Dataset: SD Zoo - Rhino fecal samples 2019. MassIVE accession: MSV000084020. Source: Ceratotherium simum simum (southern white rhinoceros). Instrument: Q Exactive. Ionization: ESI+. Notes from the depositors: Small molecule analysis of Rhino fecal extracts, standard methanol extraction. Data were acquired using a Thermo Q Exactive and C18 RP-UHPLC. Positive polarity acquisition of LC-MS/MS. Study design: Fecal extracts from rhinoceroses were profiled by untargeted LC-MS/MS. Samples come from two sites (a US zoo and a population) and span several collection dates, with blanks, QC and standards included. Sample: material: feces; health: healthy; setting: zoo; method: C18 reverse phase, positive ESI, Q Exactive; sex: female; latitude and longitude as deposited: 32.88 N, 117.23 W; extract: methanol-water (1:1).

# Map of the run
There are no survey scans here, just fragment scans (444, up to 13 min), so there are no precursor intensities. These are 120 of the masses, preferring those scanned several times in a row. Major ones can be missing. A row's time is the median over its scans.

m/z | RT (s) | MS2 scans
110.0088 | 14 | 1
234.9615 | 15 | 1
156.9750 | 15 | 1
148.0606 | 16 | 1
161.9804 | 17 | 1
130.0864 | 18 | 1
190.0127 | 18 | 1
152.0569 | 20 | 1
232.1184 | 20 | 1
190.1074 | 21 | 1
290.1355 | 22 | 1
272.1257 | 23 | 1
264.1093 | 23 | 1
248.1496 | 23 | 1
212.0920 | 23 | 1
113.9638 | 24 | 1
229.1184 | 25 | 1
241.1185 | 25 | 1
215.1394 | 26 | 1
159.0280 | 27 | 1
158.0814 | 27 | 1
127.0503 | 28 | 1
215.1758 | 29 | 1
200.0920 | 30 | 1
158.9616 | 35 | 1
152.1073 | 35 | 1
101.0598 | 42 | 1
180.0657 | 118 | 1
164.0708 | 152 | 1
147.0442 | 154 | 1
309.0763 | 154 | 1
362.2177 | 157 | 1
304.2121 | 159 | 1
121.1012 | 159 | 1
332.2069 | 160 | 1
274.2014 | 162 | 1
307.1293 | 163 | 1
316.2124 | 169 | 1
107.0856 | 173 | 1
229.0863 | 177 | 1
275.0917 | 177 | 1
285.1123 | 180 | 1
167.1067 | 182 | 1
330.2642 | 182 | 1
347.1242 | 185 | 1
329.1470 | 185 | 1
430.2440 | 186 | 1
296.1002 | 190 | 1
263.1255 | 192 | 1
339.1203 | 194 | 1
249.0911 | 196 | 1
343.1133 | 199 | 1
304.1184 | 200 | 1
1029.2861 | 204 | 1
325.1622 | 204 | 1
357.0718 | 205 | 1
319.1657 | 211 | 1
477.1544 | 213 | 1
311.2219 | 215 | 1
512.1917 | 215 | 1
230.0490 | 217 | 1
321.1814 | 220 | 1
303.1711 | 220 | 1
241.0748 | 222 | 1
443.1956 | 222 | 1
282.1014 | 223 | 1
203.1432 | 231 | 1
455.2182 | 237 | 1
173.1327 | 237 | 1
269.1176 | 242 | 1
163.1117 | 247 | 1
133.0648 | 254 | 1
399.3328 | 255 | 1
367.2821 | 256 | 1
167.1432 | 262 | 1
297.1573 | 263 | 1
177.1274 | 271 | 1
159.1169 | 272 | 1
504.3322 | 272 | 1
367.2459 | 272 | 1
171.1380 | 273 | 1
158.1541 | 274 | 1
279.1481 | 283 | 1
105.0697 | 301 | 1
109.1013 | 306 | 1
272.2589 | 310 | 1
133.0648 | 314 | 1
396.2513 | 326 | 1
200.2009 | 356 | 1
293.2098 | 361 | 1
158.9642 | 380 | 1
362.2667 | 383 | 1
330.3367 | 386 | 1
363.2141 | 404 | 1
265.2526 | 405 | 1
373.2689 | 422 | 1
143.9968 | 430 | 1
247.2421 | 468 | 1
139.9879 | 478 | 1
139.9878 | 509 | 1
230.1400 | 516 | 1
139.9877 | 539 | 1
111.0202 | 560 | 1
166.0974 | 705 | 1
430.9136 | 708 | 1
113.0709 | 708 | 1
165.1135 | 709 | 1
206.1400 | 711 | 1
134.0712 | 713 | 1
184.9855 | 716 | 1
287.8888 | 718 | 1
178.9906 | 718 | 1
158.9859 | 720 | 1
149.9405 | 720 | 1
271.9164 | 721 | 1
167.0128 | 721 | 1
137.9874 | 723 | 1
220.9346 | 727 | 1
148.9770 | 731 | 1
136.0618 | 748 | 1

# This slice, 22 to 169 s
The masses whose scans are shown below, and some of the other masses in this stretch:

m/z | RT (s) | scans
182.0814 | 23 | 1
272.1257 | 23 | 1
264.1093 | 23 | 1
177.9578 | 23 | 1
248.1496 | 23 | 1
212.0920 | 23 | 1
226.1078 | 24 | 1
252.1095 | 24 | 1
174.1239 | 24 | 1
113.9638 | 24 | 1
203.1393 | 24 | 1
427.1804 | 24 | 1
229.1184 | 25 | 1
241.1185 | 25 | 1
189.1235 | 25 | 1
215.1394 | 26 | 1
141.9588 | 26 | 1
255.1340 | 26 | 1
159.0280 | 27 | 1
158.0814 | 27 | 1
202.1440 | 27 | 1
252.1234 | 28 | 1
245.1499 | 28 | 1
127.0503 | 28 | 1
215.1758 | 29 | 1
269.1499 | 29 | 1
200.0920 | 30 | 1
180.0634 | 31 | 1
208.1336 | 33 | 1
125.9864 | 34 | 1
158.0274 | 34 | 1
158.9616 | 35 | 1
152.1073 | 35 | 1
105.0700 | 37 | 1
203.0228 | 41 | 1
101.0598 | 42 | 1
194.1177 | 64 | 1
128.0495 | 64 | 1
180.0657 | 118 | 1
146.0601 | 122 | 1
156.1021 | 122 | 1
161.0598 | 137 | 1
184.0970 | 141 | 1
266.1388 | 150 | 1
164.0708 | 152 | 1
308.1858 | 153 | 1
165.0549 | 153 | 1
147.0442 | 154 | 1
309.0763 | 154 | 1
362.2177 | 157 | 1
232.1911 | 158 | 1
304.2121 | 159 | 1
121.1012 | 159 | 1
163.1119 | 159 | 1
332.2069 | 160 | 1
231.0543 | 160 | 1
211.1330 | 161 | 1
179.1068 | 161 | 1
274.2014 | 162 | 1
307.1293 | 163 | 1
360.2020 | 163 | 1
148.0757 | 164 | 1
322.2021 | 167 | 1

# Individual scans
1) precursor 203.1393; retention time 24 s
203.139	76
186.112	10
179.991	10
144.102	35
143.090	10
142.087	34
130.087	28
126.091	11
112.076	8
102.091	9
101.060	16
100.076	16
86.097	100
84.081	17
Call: Composition C9H19N2O3+; not identified further. Estimated probability 0.99.
Peak formulas, by exact mass:
m/z 84.081 C5H10N+ (C4H9NO3 lost)
m/z 86.097 C5H12N+ (C4H7NO3 lost)
m/z 100.076 C5H10NO+ (C4H9NO2 lost)
m/z 101.060 C5H9O2+ (C4H10N2O lost)
m/z 102.091 C5H12NO+ (C4H7NO2 lost)
m/z 112.076 C6H10NO+ (C3H9NO2 lost)
m/z 126.091 C7H12NO+ (C2H7NO2 lost)
m/z 130.087 C6H12NO2+ (C3H7NO lost)
m/z 142.087 C7H12NO2+ (C2H7NO lost)
m/z 144.102 C7H14NO2+ (C2H5NO lost)
m/z 186.112 C9H16NO3+ (NH3 lost)
m/z 203.139 C9H19N2O3+ precursor

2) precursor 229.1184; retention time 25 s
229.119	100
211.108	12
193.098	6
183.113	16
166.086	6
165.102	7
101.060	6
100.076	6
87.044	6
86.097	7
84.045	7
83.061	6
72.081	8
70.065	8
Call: C10H17N2O4+; most likely C10H16N2O4 as [M+H]+. No structure assigned. Estimated probability 0.70.
Peak formulas, by exact mass:
m/z 70.065 C4H8N+ (C6H9NO4 lost)
m/z 72.081 C4H10N+ (C6H7NO4 lost)
m/z 83.061 C4H7N2+ (C6H10O4 lost)
m/z 84.045 C4H6NO+ (C6H11NO3 lost)
m/z 86.097 C5H12N+ (C5H5NO4 lost)
m/z 87.044 C4H7O2+ (C6H10N2O2 lost)
m/z 100.076 C5H10NO+ (C5H7NO3 lost)
m/z 101.060 C5H9O2+ (C5H8N2O2 lost)
m/z 165.102 C9H13N2O+ (CH2O2 + H2O lost)
m/z 166.086 C9H12NO2+ (CH5NO2 lost)
m/z 183.113 C9H15N2O2+ (CH2O2 lost)
m/z 193.098 C10H13N2O2+ (2 H2O lost)
m/z 211.108 C10H15N2O3+ (H2O lost)
m/z 229.119 C10H17N2O4+ precursor

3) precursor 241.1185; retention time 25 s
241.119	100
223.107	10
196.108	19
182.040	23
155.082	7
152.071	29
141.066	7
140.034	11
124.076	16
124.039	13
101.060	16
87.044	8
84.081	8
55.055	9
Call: Composition C11H17N2O4+; not identified further. Estimated probability 0.91.
Peak formulas, by exact mass:
m/z 55.055 C4H7+ (C7H10N2O4 lost)
m/z 84.081 C5H10N+ (C6H7NO4 lost)
m/z 87.044 C4H7O2+ (C7H10N2O2 lost)
m/z 101.060 C5H9O2+ (C6H8N2O2 lost)
m/z 124.039 C6H6NO2+ (C5H11NO2 lost)
m/z 124.076 C7H10NO+ (C4H7NO3 lost)
m/z 140.034 C6H6NO3+ (C5H11NO lost)
m/z 141.066 C6H9N2O2+ (C5H8O2 lost)
m/z 152.071 C8H10NO2+ (C3H7NO2 lost)
m/z 155.082 C7H11N2O2+ (C4H6O2 lost)
m/z 223.107 C11H15N2O3+ (H2O lost)
m/z 241.119 C11H17N2O4+ precursor

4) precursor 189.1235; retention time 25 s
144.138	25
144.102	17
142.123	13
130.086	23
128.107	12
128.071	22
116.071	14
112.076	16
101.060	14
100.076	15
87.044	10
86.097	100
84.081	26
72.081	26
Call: Composition C8H17N2O3+; not identified further. Estimated probability 1.00.
Peak formulas, by exact mass:
m/z 72.081 C4H10N+ (C4H7NO3 lost)
m/z 84.081 C5H10N+ (C3H7NO3 lost)
m/z 86.097 C5H12N+ (C3H5NO3 lost)
m/z 87.044 C4H7O2+ (C4H10N2O lost)
m/z 100.076 C5H10NO+ (C3H7NO2 lost)
m/z 101.060 C5H9O2+ (C3H8N2O lost)
m/z 112.076 C6H10NO+ (C2H7NO2 lost)
m/z 116.071 C5H10NO2+ (C3H7NO lost)
m/z 128.071 C6H10NO2+ (C2H7NO lost)
m/z 128.107 C7H14NO+ (CH3NO2 lost)
m/z 130.086 C6H12NO2+ (C2H5NO lost)
m/z 144.102 C7H14NO2+ (CH3NO lost)

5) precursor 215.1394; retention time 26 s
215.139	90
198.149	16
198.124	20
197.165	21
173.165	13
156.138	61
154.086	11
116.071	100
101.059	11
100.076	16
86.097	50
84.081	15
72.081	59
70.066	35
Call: C10H19N2O3+; most likely C10H18N2O3 as [M+H]+. No structure assigned. Estimated probability 0.97. Likely class: Carboxylic acids and derivatives.
Peak formulas, by exact mass:
m/z 70.066 C4H8N+ (C6H11NO3 lost)
m/z 72.081 C4H10N+ (C6H9NO3 lost)
m/z 84.081 C5H10N+ (C5H9NO3 lost)
m/z 86.097 C5H12N+ (C5H7NO3 lost)
m/z 100.076 C5H10NO+ (C5H9NO2 lost)
m/z 101.059 C5H9O2+ (C5H10N2O lost)
m/z 116.071 C5H10NO2+ (C5H9NO lost)
m/z 154.086 C8H12NO2+ (C2H7NO lost)
m/z 156.138 C9H18NO+ (CHNO2 lost)
m/z 215.139 C10H19N2O3+ precursor

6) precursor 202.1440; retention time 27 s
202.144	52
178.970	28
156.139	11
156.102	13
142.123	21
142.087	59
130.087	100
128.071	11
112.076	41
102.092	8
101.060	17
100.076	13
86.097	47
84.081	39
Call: C10H20NO3+; most likely C10H19NO3 as [M+H]+. No structure assigned. Estimated probability 0.84.
Chance of each structure for C10H19NO3 [M+H]+:
CC(=O)CC(C)NC(C(=O)O)C(C)C (0.30)
none of these (0.70)
Peak formulas, by exact mass:
m/z 84.081 C5H10N+ (C5H10O3 lost)
m/z 86.097 C5H12N+ (C5H8O3 lost)
m/z 100.076 C5H10NO+ (C5H10O2 lost)
m/z 101.060 C5H9O2+ (C5H11NO lost)
m/z 102.092 C5H12NO+ (C5H8O2 lost)
m/z 112.076 C6H10NO+ (C4H10O2 lost)
m/z 128.071 C6H10NO2+ (C4H10O lost)
m/z 130.087 C6H12NO2+ (C4H8O lost)
m/z 142.087 C7H12NO2+ (C3H8O lost)
m/z 142.123 C8H16NO+ (C2H4O2 lost)
m/z 156.102 C8H14NO2+ (C2H6O lost)
m/z 156.139 C9H18NO+ (CH2O2 lost)
m/z 202.144 C10H20NO3+ precursor

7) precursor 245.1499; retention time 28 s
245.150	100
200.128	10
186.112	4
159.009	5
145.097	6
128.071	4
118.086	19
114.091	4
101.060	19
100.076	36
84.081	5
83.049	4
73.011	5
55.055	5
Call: Composition C11H21N2O4+; not identified further. Estimated probability 1.00.
Peak formulas, by exact mass:
m/z 55.055 C4H7+ (C7H14N2O4 lost)
m/z 83.049 C5H7O+ (C6H14N2O3 lost)
m/z 84.081 C5H10N+ (C6H11NO4 lost)
m/z 100.076 C5H10NO+ (C6H11NO3 lost)
m/z 101.060 C5H9O2+ (C6H12N2O2 lost)
m/z 114.091 C6H12NO+ (C5H9NO3 lost)
m/z 118.086 C5H12NO2+ (C6H9NO2 lost)
m/z 128.071 C6H10NO2+ (C5H11NO2 lost)
m/z 145.097 C6H13N2O2+ (C5H8O2 lost)
m/z 186.112 C9H16NO3+ (C2H5NO lost)
m/z 200.128 C10H18NO3+ (CH3NO lost)
m/z 245.150 C11H21N2O4+ precursor

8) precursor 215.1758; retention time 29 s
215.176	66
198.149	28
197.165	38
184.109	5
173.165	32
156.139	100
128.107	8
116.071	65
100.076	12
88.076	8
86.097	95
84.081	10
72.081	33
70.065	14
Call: Composition C11H23N2O2+; not identified further. Estimated probability 1.00.
Peak formulas, by exact mass:
m/z 70.065 C4H8N+ (C7H15NO2 lost)
m/z 72.081 C4H10N+ (C7H13NO2 lost)
m/z 84.081 C5H10N+ (C6H13NO2 lost)
m/z 86.097 C5H12N+ (C6H11NO2 lost)
m/z 88.076 C4H10NO+ (C7H13NO lost)
m/z 100.076 C5H10NO+ (C6H13NO lost)
m/z 116.071 C5H10NO2+ (C6H13N lost)
m/z 128.107 C7H14NO+ (C4H9NO lost)
m/z 156.139 C9H18NO+ (C2H5NO lost)
m/z 173.165 C9H21N2O+ (C2H2O lost)
m/z 197.165 C11H21N2O+ (H2O lost)
m/z 198.149 C11H20NO2+ (NH3 lost)
m/z 215.176 C11H23N2O2+ precursor

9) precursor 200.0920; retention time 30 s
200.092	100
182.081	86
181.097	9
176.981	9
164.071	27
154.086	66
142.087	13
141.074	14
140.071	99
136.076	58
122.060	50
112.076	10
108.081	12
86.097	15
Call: Composition C9H14NO4+; not identified further. Estimated probability 1.00.
Peak formulas, by exact mass:
m/z 86.097 C5H12N+ (C4H2O4 lost)
m/z 108.081 C7H10N+ (C2H4O4 lost)
m/z 112.076 C6H10NO+ (C3H4O3 lost)
m/z 122.060 C7H8NO+ (C2H6O3 lost)
m/z 136.076 C8H10NO+ (CH2O2 + H2O lost)
m/z 140.071 C7H10NO2+ (C2H4O2 lost)
m/z 142.087 C7H12NO2+ (C2H2O2 lost)
m/z 154.086 C8H12NO2+ (CH2O2 lost)
m/z 164.071 C9H10NO2+ (2 H2O lost)
m/z 182.081 C9H12NO3+ (H2O lost)
m/z 200.092 C9H14NO4+ precursor

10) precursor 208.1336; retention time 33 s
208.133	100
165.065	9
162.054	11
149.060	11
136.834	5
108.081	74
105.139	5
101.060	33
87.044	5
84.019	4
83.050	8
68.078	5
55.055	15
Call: Composition C12H18NO2+; not identified further. Estimated probability 1.00.
Peak formulas, by exact mass:
m/z 55.055 C4H7+ (C8H11NO2 lost)
m/z 83.050 C5H7O+ (C7H11NO lost)
m/z 87.044 C4H7O2+ (C8H11N lost)
m/z 101.060 C5H9O2+ (C7H9N lost)
m/z 108.081 C7H10N+ (C5H8O2 lost)
m/z 149.060 C9H9O2+ (C3H9N lost)
m/z 208.133 C12H18NO2+ precursor

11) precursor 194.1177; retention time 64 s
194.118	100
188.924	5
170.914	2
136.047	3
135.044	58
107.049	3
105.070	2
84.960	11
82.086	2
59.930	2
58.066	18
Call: Composition C11H16NO2+; not identified further. Estimated probability 1.00.
Chance of each structure for C11H16NO2 [M]+:
(4-carboxyphenyl)methyl-trimethylazanium, C[N+](C)(C)Cc1ccc(C(=O)O)cc1 (0.32)
(3-carboxyphenyl)methyl-trimethylazanium, C[N+](C)(C)Cc1cccc(C(=O)O)c1 (0.05)
none of these (0.63)
Peak formulas, by exact mass:
m/z 58.066 C3H8N+ (C8H8O2 lost)
m/z 107.049 C7H7O+ (C4H9NO lost)
m/z 135.044 C8H7O2+ (C3H9N lost)
m/z 194.118 C11H16NO2+ precursor

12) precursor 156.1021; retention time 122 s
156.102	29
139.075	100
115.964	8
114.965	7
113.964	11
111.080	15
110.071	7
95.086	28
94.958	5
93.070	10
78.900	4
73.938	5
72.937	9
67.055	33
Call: Composition C8H14NO2+; not identified further. Estimated probability 0.99.
Peak formulas, by exact mass:
m/z 67.055 C5H7+ (C3H7NO2 lost)
m/z 93.070 C7H9+ (CH5NO2 lost)
m/z 95.086 C7H11+ (CH3NO2 lost)
m/z 111.080 C7H11O+ (CH3NO lost)
m/z 139.075 C8H11O2+ (NH3 lost)
m/z 156.102 C8H14NO2+ precursor

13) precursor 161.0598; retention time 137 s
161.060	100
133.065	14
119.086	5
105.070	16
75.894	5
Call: Composition C10H9O2+; not identified further. Estimated probability 1.00.
Peak formulas, by exact mass:
m/z 105.070 C8H9+ (C2O2 lost)
m/z 133.065 C9H9O+ (CO lost)
m/z 161.060 C10H9O2+ precursor

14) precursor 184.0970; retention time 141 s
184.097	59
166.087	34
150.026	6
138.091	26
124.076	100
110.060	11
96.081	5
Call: C9H14NO3+; most likely C9H13NO3 as [M+H]+. No structure assigned. Estimated probability 0.91.
Chance of each structure for C9H13NO3 [M+H]+:
CC1(C)OC(=O)C2C(=O)NCCC21 (0.07)
O=C(O)CC12CCCN1C(=O)CC2 (in silico) (0.04)
none of these (0.89)
Peak formulas, by exact mass:
m/z 96.081 C6H10N+ (C3H4O3 lost)
m/z 110.060 C6H8NO+ (C3H6O2 lost)
m/z 124.076 C7H10NO+ (C2H4O2 lost)
m/z 138.091 C8H12NO+ (CH2O2 lost)
m/z 166.087 C9H12NO2+ (H2O lost)
m/z 184.097 C9H14NO3+ precursor

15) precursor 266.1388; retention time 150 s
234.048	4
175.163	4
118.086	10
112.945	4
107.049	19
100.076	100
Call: Composition C14H20NO4+; not identified further. Estimated probability 1.00.
Peak formulas, by exact mass:
m/z 100.076 C5H10NO+ (C9H10O3 lost)
m/z 107.049 C7H7O+ (C7H13NO3 lost)
m/z 118.086 C5H12NO2+ (C9H8O2 lost)

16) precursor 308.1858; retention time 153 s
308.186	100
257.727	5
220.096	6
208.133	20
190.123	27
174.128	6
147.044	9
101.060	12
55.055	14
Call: Composition C17H26NO4+; not identified further. Estimated probability 0.98.
Peak formulas, by exact mass:
m/z 55.055 C4H7+
m/z 101.060 C5H9O2+
m/z 147.044 C9H7O2+ (C8H19NO2 lost)
m/z 174.128 C12H16N+ (C5H10O4 lost)
m/z 190.123 C12H16NO+ (C5H10O3 lost)
m/z 208.133 C12H18NO2+ (C5H8O2 lost)
m/z 220.096 C12H14NO3+ (C5H12O lost)
m/z 308.186 C17H26NO4+ precursor

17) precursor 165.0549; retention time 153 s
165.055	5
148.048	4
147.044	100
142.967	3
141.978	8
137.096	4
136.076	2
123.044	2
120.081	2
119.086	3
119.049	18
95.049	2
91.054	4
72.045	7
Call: Composition C9H9O3+; not identified further. Estimated probability 1.00.
Peak formulas, by exact mass:
m/z 91.054 C7H7+ (C2H2O3 lost)
m/z 119.049 C8H7O+ (CH2O2 lost)
m/z 147.044 C9H7O2+ (H2O lost)
m/z 165.055 C9H9O3+ precursor

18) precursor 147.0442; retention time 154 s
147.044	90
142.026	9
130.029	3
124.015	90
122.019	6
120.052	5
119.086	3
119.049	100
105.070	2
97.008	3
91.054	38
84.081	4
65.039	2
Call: Composition C9H7O2+; not identified further. Estimated probability 0.98.
Peak formulas, by exact mass:
m/z 91.054 C7H7+ (C2O2 lost)
m/z 119.049 C8H7O+ (CO lost)
m/z 147.044 C9H7O2+ precursor

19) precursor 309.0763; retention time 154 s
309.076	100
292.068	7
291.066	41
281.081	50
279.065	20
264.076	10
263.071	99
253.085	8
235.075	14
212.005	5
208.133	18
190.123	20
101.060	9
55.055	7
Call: Composition C18H13O5+; not identified further. Estimated probability 1.00.
Peak formulas, by exact mass:
m/z 235.075 C16H11O2+ (C2H2O3 lost)
m/z 263.071 C17H11O3+ (CH2O2 lost)
m/z 279.065 C17H11O4+ (CH2O lost)
m/z 281.081 C17H13O4+ (CO lost)
m/z 291.066 C18H11O4+ (H2O lost)
m/z 309.076 C18H13O5+ precursor

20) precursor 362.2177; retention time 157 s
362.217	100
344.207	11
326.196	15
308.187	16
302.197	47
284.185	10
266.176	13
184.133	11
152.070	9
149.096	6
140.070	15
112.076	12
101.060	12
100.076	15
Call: C17H32NO7+; most likely C17H31NO7 as [M+H]+. No structure assigned. Estimated probability 0.96.
Peak formulas, by exact mass:
m/z 100.076 C5H10NO+
m/z 101.060 C5H9O2+
m/z 112.076 C6H10NO+
m/z 140.070 C7H10NO2+
m/z 149.096 C10H13O+
m/z 152.070 C8H10NO2+
m/z 184.133 C10H18NO2+ (C7H14O5 lost)
m/z 302.197 C15H28NO5+ (C2H4O2 lost)
m/z 308.187 C17H26NO4+ (3 H2O lost)
m/z 326.196 C17H28NO5+ (2 H2O lost)
m/z 344.207 C17H30NO6+ (H2O lost)
m/z 362.217 C17H32NO7+ precursor

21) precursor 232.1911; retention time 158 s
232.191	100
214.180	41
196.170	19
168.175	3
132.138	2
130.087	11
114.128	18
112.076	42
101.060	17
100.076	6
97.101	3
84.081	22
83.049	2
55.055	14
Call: C12H26NO3+; most likely C12H25NO3 as [M+H]+. No structure assigned. Estimated probability 0.99.
Peak formulas, by exact mass:
m/z 55.055 C4H7+ (C8H19NO3 lost)
m/z 83.049 C5H7O+
m/z 84.081 C5H10N+ (C7H16O3 lost)
m/z 97.101 C7H13+ (C5H13NO3 lost)
m/z 100.076 C5H10NO+ (C7H16O2 lost)
m/z 101.060 C5H9O2+ (C7H17NO lost)
m/z 112.076 C6H10NO+
m/z 114.128 C7H16N+ (C5H10O3 lost)
m/z 130.087 C6H12NO2+ (C6H14O lost)
m/z 132.138 C7H18NO+ (C5H8O2 lost)
m/z 168.175 C11H22N+ (CH2O2 + H2O lost)
m/z 196.170 C12H22NO+ (2 H2O lost)
m/z 214.180 C12H24NO2+ (H2O lost)
m/z 232.191 C12H26NO3+ precursor

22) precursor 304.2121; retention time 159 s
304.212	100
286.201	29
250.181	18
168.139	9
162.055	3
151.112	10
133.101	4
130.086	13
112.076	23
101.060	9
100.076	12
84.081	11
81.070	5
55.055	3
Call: C15H30NO5+; most likely C15H29NO5 as [M+H]+. No structure assigned. Estimated probability 0.98.
Chance of each structure for C15H29NO5 [M+H]+:
O=C(O)CCCCCCCC(O)CNCCCCC(=O)O (in silico) (0.11)
none of these (0.89)
Peak formulas, by exact mass:
m/z 55.055 C4H7+
m/z 81.070 C6H9+
m/z 84.081 C5H10N+
m/z 100.076 C5H10NO+
m/z 101.060 C5H9O2+
m/z 112.076 C6H10NO+ (C9H20O4 lost)
m/z 130.086 C6H12NO2+ (C9H18O3 lost)
m/z 133.101 C10H13+
m/z 151.112 C10H15O+
m/z 168.139 C10H18NO+ (C5H12O4 lost)
m/z 250.181 C15H24NO2+ (3 H2O lost)
m/z 286.201 C15H28NO4+ (H2O lost)
m/z 304.212 C15H30NO5+ precursor

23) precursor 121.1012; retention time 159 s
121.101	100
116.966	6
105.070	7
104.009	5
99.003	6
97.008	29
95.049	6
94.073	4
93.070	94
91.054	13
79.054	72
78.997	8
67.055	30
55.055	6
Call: Composition C9H13+; not identified further. Estimated probability 1.00.
Peak formulas, by exact mass:
m/z 55.055 C4H7+ (C5H6 lost)
m/z 67.055 C5H7+ (C4H6 lost)
m/z 79.054 C6H7+ (C3H6 lost)
m/z 91.054 C7H7+ (C2H6 lost)
m/z 93.070 C7H9+ (C2H4 lost)
m/z 105.070 C8H9+ (CH4 lost)
m/z 121.101 C9H13+ precursor

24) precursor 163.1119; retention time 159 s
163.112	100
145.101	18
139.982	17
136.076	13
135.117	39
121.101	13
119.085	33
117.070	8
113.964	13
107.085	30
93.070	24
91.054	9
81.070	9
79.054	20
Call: Composition C11H15O+; not identified further. Estimated probability 1.00.
Peak formulas, by exact mass:
m/z 79.054 C6H7+ (C5H8O lost)
m/z 81.070 C6H9+ (C5H6O lost)
m/z 91.054 C7H7+ (C4H8O lost)
m/z 93.070 C7H9+ (C4H6O lost)
m/z 107.085 C8H11+ (C3H4O lost)
m/z 117.070 C9H9+ (C2H6O lost)
m/z 119.085 C9H11+ (C2H4O lost)
m/z 121.101 C9H13+ (C2H2O lost)
m/z 135.117 C10H15+ (CO lost)
m/z 145.101 C11H13+ (H2O lost)
m/z 163.112 C11H15O+ precursor

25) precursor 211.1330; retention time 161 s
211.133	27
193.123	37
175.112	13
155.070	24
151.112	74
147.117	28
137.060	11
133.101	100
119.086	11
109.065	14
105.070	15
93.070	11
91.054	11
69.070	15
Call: [M+H]+, C12H18O3, C1(CC(=O)O)CCC(=O)C1CC=CCC, Jasmonic acid [level 2].
Peak formulas, by exact mass:
m/z 69.070 C5H9+ (*CC=CCC)
m/z 91.054 C7H7+ (C5H12O3 lost)
m/z 93.070 C7H9+ (C5H10O3 lost)
m/z 105.070 C8H9+ (C4H10O3 lost)
m/z 109.065 C7H9O+ (C5H10O2 lost)
m/z 119.086 C9H11+ (C3H8O3 lost)
m/z 133.101 C10H13+ (C2H6O3 lost)
m/z 137.060 C8H9O2+ (C4H10O lost)
m/z 147.117 C11H15+ (CH2O2 + H2O lost)
m/z 151.112 C10H15O+ (*C1CCC(=O)C1CC=CCC)
m/z 155.070 C8H11O3+ (*CC1C(=O)CCC1CC(=O)O)
m/z 175.112 C12H15O+ (2 H2O lost)
m/z 193.123 C12H17O2+ (H2O lost)
m/z 211.133 C12H19O3+ precursor

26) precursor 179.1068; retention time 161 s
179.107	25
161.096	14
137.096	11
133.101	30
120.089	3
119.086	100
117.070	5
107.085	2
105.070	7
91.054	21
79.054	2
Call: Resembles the [M+H-H2O]+ spectrum of 3-hydroxy-4,6-nonadienoic acid (CCC=CC=CC(O)CC(=O)O, m/z 153.0910); the precursor differs by +C2H2. Ion formula C11H15O2+. Suggests C2H2 more (two carbons and a double bond). The formula is firmer than the structure.
Peak formulas, by exact mass:
m/z 79.054 C6H7+ (C5H8O2 lost)
m/z 91.054 C7H7+ (C4H8O2 lost)
m/z 105.070 C8H9+ (C3H6O2 lost)
m/z 107.085 C8H11+ (C3H4O2 lost)
m/z 117.070 C9H9+ (C2H6O2 lost)
m/z 119.086 C9H11+ (C2H4O2 lost)
m/z 133.101 C10H13+ (CH2O2 lost)
m/z 137.096 C9H13O+ (C2H2O lost)
m/z 161.096 C11H13O+ (H2O lost)
m/z 179.107 C11H15O2+ precursor

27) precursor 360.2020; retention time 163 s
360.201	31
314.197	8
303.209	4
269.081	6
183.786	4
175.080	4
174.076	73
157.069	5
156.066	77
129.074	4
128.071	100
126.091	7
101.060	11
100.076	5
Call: C17H30NO7+; most likely C17H29NO7 as [M+H]+. No structure assigned. Estimated probability 0.90.
Peak formulas, by exact mass:
m/z 100.076 C5H10NO+
m/z 101.060 C5H9O2+
m/z 126.091 C7H12NO+
m/z 128.071 C6H10NO2+
m/z 156.066 C7H10NO3+
m/z 174.076 C7H12NO4+ (C10H18O3 lost)
m/z 314.197 C16H28NO5+ (CH2O2 lost)
m/z 360.201 C17H30NO7+ precursor

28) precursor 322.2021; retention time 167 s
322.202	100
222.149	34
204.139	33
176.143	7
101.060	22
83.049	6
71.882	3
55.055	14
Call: Composition C18H28NO4+; not identified further. Estimated probability 1.00.
Peak formulas, by exact mass:
m/z 55.055 C4H7+
m/z 83.049 C5H7O+
m/z 101.060 C5H9O2+
m/z 176.143 C12H18N+ (C6H10O4 lost)
m/z 204.139 C13H18NO+ (C5H10O3 lost)
m/z 222.149 C13H20NO2+ (C5H8O2 lost)
m/z 322.202 C18H28NO4+ precursor

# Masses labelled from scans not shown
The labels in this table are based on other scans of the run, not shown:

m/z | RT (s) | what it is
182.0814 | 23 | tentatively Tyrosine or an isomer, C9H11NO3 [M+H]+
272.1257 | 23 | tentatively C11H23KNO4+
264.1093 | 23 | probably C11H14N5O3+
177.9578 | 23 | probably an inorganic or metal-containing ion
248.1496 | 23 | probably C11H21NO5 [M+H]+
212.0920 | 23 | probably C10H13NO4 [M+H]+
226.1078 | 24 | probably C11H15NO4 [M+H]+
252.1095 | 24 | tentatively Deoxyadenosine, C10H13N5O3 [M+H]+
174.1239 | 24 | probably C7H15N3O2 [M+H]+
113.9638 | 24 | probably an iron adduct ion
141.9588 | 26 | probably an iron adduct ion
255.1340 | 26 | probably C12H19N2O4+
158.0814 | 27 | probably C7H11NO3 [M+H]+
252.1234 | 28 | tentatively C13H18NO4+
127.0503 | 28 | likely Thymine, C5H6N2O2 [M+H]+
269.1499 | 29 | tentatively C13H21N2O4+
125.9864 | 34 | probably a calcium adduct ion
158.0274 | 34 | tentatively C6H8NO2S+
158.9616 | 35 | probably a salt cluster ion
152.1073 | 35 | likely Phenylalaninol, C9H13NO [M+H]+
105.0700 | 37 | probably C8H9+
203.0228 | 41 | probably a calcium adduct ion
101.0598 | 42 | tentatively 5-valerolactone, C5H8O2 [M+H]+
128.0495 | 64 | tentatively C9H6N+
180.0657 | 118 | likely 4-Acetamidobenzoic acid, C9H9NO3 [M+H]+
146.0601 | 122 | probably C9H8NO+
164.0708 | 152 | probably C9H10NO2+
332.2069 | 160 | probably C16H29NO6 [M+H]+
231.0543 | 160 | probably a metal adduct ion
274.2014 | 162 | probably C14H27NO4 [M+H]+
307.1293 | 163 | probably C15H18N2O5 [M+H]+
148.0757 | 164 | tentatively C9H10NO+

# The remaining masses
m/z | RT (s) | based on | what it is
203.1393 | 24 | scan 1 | C9H19N2O3+
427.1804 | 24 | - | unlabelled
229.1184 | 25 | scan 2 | probably C10H16N2O4 [M+H]+
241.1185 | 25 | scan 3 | C11H17N2O4+
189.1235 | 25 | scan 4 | C8H17N2O3+
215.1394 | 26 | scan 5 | probably C10H18N2O3 [M+H]+
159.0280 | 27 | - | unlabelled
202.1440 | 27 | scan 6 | probably C10H19NO3 [M+H]+
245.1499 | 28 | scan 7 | C11H21N2O4+
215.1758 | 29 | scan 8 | C11H23N2O2+
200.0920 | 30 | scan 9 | C9H14NO4+
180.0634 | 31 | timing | probably [M+Na]+ of the molecule that gives 158.0814 (C7H11NO3)
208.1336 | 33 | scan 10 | C12H18NO2+
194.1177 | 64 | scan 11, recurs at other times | C11H16NO2+ (perhaps background, or a peak's tail)
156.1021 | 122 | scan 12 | C8H14NO2+
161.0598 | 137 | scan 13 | C10H9O2+
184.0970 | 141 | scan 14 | probably C9H13NO3 [M+H]+
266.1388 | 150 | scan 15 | C14H20NO4+
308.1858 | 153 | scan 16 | C17H26NO4+
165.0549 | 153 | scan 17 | C9H9O3+
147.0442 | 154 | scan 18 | C9H7O2+
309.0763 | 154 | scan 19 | C18H13O5+
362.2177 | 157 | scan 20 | probably C17H31NO7 [M+H]+
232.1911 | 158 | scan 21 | probably C12H25NO3 [M+H]+
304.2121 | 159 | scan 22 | probably C15H29NO5 [M+H]+
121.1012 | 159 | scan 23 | C9H13+
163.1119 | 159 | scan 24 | C11H15O+
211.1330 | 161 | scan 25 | putatively Jasmonic acid, C12H18O3 [M+H]+
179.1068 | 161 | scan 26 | C11H15O2+
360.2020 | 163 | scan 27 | probably C17H29NO7 [M+H]+
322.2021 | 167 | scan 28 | C18H28NO4+

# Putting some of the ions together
- At 27 s, 2 masses probably come from one molecule, C7H11NO3: 158.0814 [M+H]+ and 180.0634 [M+Na]+.